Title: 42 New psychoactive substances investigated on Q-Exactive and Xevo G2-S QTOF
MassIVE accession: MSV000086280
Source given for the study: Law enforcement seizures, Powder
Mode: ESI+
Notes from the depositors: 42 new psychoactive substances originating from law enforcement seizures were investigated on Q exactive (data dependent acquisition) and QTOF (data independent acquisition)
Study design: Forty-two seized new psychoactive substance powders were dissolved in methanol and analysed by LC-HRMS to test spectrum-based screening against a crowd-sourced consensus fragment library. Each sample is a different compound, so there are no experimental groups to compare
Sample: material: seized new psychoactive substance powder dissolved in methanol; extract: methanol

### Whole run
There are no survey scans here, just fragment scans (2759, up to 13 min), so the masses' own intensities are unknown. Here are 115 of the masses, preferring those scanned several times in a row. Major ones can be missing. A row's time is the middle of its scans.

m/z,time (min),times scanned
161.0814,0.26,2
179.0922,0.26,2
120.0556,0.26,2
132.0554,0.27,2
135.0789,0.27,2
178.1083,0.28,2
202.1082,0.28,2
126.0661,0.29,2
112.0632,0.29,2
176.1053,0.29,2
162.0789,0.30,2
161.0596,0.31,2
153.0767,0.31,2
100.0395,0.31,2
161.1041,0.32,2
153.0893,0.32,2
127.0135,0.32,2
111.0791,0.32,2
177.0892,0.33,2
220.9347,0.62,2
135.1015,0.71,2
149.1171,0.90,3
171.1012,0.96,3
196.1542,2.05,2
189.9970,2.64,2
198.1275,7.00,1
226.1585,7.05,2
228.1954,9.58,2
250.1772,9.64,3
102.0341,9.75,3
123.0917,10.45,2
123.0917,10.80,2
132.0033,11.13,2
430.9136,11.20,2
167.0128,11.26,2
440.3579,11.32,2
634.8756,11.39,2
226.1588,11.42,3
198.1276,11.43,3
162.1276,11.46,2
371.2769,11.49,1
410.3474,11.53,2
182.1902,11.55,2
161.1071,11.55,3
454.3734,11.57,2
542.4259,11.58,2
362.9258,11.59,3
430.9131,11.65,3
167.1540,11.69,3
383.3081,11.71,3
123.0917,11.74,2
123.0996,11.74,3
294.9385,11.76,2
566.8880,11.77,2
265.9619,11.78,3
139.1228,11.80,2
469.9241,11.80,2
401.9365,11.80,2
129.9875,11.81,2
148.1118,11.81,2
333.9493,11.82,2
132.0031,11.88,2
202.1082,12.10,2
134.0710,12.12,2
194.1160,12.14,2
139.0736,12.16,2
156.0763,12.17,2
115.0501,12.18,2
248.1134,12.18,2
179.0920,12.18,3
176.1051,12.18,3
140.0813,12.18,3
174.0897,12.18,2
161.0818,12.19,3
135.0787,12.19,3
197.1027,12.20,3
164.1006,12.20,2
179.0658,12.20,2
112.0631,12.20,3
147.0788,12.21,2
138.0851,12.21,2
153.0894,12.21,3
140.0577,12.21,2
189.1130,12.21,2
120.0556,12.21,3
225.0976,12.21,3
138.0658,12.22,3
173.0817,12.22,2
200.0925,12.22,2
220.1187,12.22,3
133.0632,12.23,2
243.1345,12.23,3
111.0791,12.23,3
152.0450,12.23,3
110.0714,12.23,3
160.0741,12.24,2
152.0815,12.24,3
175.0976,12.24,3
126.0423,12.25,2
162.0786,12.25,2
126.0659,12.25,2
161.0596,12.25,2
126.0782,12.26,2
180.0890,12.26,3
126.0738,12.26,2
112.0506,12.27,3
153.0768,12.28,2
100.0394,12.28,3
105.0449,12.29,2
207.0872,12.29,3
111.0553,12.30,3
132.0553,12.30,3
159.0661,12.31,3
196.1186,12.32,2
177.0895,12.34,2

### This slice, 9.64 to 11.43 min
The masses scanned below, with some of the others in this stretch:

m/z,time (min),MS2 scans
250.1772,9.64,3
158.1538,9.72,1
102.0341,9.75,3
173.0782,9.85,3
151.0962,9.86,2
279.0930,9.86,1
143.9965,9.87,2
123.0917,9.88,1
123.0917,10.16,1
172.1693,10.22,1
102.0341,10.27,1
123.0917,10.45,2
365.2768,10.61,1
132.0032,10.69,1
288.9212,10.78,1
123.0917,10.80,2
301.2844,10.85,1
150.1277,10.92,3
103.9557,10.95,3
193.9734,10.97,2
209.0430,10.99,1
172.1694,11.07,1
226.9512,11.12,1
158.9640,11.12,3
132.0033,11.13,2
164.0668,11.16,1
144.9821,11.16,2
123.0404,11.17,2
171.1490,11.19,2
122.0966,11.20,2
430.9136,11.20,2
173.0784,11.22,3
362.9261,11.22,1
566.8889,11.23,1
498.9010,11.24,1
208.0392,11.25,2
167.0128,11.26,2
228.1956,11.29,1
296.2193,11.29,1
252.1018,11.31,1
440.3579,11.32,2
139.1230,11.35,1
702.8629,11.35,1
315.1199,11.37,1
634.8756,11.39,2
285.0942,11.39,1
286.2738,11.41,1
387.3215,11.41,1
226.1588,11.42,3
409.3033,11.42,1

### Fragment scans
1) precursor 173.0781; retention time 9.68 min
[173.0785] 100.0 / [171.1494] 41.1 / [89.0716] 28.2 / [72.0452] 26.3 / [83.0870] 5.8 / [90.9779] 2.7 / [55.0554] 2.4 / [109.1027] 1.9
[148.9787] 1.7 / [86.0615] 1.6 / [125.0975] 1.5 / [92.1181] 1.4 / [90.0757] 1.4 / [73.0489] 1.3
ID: Ion formula C6H14NaO4+; adduct and structure open. Another ion of the same compound would help confirm this.

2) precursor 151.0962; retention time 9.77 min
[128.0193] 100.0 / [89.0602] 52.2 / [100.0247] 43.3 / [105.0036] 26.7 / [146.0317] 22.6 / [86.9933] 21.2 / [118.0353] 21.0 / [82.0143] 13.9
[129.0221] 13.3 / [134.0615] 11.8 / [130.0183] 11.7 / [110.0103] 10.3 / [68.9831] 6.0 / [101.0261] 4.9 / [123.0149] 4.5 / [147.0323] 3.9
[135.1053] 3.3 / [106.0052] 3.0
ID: Ion formula C6H15O4+; adduct and structure open. Some main peaks are unassigned, so the spectrum may be mixed.

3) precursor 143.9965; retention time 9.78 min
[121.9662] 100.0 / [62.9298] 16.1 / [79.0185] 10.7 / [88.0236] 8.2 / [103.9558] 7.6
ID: Likely inorganic or metal-containing ion.

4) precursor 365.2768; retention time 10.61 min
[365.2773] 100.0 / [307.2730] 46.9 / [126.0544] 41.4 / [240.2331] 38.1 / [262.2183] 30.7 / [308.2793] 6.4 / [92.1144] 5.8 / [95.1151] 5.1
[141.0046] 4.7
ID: Lauramidopropyl betaine, CCCCCCCCCCCC(=O)NCCC[N+](C)(C)CC(=O)[O-] or a close isomer (C19H38N2O3, [M+Na]+). Class: Carboxylic acids and derivatives.
Peaks: m/z 365.2773 C19H38N2NaO3+ precursor; m/z 262.2183 C17H28NO+; m/z 240.2331 C15H30NO+ (C4H8NNaO2 lost)

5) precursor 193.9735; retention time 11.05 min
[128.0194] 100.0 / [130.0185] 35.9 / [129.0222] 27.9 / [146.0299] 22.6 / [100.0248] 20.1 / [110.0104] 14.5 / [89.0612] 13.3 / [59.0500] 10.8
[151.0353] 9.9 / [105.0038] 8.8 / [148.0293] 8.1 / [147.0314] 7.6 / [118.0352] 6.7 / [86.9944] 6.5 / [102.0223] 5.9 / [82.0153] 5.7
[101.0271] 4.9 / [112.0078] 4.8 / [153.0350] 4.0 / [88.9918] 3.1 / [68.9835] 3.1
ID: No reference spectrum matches. No formula scored well.

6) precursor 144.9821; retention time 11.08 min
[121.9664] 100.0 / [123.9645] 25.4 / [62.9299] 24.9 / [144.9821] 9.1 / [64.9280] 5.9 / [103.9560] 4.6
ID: Likely inorganic or metal-containing ion.

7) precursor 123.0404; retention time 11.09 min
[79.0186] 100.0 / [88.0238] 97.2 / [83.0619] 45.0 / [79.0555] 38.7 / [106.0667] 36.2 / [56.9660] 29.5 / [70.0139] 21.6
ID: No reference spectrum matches. No formula scored well.

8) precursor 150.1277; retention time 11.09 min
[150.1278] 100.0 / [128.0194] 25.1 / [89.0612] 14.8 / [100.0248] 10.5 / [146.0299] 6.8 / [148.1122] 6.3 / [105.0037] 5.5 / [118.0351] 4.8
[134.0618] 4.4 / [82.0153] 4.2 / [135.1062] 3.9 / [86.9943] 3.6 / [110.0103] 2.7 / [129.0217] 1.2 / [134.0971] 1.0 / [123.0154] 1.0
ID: Ion formula C10H16N+; adduct and structure open. This scan alone may not settle the call.

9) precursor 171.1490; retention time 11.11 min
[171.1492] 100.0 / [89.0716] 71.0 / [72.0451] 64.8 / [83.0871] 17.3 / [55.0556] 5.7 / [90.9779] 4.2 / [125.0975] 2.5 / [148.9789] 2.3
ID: Ion C9H19N2O+, likely [M+H]+ of C9H18N2O; structure open.
Peaks: m/z 171.1492 C9H19N2O+ precursor; m/z 89.0716 C3H9N2O+ (C6H10 lost); m/z 83.0871 C6H11+ (C3H8N2O lost); m/z 72.0451 C3H6NO+ (C6H13N lost); m/z 55.0556 C4H7+ (C5H12N2O lost)
Ranked candidates for C9H18N2O [M+H]+: 3-Cyclohexyl-1,1-dimethylurea, CN(C)C(=O)NC1CCCCC1, p=0.28; other, p=0.72

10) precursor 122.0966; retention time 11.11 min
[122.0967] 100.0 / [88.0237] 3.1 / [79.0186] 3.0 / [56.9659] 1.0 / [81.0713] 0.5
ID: Ion formula C8H12N+; adduct and structure open. This scan alone may not settle the call.

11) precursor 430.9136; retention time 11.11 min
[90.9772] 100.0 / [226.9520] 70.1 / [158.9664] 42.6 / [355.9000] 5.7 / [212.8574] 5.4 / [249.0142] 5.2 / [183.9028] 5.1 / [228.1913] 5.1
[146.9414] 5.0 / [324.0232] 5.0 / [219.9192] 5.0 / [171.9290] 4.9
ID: Likely salt cluster ion.

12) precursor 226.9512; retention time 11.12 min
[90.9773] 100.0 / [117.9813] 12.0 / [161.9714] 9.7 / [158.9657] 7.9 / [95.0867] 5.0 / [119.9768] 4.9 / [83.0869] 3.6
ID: Likely salt cluster ion.

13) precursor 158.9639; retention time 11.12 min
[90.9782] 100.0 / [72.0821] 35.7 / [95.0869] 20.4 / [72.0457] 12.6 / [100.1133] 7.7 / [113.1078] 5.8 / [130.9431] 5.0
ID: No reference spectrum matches. No formula scored well.

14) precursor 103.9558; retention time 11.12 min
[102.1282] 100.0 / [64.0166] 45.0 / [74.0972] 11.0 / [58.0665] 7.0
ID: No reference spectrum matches. No formula scored well.

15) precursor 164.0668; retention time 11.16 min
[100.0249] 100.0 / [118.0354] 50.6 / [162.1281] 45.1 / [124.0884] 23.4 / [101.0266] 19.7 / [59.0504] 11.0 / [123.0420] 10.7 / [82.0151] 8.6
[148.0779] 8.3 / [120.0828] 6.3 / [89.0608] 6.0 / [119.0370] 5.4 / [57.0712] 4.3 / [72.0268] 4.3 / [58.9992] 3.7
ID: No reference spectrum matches. No formula scored well.

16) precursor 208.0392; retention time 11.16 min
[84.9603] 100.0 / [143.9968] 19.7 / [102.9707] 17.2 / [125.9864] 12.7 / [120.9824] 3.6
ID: Probably not a sample metabolite as such: calcium adduct ion, CaC7H10N3O2+.

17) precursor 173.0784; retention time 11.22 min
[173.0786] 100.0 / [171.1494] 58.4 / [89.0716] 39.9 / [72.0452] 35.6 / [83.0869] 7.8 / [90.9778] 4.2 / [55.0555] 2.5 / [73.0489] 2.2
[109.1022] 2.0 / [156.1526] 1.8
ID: Ion formula C6H14NaO4+; adduct and structure open. Another ion of the same compound would help confirm this. Some main peaks are unassigned, so the spectrum may be mixed.

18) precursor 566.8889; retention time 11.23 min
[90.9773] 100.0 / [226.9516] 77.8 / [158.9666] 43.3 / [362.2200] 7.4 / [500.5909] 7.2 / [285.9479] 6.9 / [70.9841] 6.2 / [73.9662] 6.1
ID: Likely salt cluster ion.

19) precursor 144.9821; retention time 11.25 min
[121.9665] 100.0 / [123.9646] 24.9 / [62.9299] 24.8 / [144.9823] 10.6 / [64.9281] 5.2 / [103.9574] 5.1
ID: Likely inorganic or metal-containing ion.

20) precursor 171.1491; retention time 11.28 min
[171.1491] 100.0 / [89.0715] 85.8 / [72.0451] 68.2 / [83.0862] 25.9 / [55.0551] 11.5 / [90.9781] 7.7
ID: Ion C9H19N2O+, likely [M+H]+ of C9H18N2O; structure open.
Peaks: m/z 171.1491 C9H19N2O+ precursor; m/z 89.0715 C3H9N2O+ (C6H10 lost); m/z 83.0862 C6H11+ (C3H8N2O lost); m/z 72.0451 C3H6NO+ (C6H13N lost); m/z 55.0551 C4H7+ (C5H12N2O lost)
Ranked candidates for C9H18N2O [M+H]+: 3-Cyclohexyl-1,1-dimethylurea, CN(C)C(=O)NC1CCCCC1, p=0.28; other, p=0.72

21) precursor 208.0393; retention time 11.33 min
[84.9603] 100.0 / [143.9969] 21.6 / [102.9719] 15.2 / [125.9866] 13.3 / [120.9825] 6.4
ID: Probably not a sample metabolite as such: calcium adduct ion, CaC7H10N3O2+.

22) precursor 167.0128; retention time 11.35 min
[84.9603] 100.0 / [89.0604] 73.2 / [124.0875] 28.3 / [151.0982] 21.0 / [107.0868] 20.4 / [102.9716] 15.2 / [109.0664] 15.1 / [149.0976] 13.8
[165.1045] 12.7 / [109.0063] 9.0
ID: Probably not a sample metabolite as such: calcium adduct ion, CaC5H7N2O2+. This scan alone may not settle the call.

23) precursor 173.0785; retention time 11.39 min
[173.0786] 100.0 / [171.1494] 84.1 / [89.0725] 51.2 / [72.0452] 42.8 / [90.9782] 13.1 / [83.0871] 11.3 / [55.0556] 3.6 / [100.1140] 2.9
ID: Tentative composition C6H14NaO4+. Another ion of the same compound would help confirm this. Some main peaks are unassigned, so the spectrum may be mixed.

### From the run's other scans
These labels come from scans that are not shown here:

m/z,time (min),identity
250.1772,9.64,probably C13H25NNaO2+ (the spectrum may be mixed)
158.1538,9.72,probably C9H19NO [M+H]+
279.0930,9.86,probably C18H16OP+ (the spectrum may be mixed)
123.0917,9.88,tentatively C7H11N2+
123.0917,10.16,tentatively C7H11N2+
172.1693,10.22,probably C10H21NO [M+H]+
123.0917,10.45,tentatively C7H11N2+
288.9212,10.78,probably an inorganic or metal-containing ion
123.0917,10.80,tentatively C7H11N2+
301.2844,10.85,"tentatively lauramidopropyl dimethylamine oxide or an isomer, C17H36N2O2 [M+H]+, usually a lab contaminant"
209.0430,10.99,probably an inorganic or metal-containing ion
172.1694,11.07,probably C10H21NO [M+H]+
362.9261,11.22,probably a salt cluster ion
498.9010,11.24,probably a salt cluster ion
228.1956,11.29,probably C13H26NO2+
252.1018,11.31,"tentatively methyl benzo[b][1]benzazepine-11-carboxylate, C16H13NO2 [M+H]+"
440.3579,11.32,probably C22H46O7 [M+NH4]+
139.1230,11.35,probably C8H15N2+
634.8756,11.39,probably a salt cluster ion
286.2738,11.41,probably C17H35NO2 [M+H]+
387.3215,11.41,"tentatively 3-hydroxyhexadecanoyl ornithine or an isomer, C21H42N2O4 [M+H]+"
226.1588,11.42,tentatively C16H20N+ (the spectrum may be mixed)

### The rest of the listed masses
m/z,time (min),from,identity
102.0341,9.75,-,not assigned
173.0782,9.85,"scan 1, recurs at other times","probably C6H14NaO4+ (perhaps background, or a peak's tail)"
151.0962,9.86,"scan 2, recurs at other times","probably C6H15O4+ (the spectrum may be mixed) (perhaps background, or a peak's tail)"
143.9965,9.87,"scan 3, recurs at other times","probably an inorganic or metal-containing ion (perhaps background, or a peak's tail)"
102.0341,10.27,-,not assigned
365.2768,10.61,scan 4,"Lauramidopropyl betaine or an isomer, C19H38N2O3 [M+Na]+, usually a lab contaminant"
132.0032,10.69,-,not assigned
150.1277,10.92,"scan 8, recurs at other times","probably C10H16N+ (perhaps background, or a peak's tail)"
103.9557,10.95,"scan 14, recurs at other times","not assigned (perhaps background, or a peak's tail)"
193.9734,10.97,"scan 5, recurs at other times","not assigned (perhaps background, or a peak's tail)"
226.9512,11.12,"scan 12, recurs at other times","probably a salt cluster ion (perhaps background, or a peak's tail)"
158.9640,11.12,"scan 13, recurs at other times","not assigned (perhaps background, or a peak's tail)"
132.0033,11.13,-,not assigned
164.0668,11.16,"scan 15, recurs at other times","not assigned (perhaps background, or a peak's tail)"
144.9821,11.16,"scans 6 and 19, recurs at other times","probably an inorganic or metal-containing ion (perhaps background, or a peak's tail)"
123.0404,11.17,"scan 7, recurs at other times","not assigned (perhaps background, or a peak's tail)"
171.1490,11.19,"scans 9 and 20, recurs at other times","probably C9H18N2O [M+H]+ (perhaps background, or a peak's tail)"
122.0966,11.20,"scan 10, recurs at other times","probably C8H12N+ (perhaps background, or a peak's tail)"
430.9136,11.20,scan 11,probably a salt cluster ion
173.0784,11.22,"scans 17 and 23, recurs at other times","probably C6H14NaO4+ (the spectrum may be mixed) (perhaps background, or a peak's tail)"
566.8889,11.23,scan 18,probably a salt cluster ion
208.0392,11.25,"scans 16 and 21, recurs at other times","probably a calcium adduct ion (perhaps background, or a peak's tail)"
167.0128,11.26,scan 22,probably a calcium adduct ion
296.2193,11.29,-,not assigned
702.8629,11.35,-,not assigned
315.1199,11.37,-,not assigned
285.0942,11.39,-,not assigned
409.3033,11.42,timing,probably [M+Na]+ of the molecule that gives 387.3215 (tentatively 3-hydroxyhexadecanoyl ornithine or an isomer)

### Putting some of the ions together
- At 11.41 min, 2 masses probably come from one molecule, tentatively 3-hydroxyhexadecanoyl ornithine or an isomer (C21H42N2O4): 387.3215 [M+H]+ and 409.3033 [M+Na]+.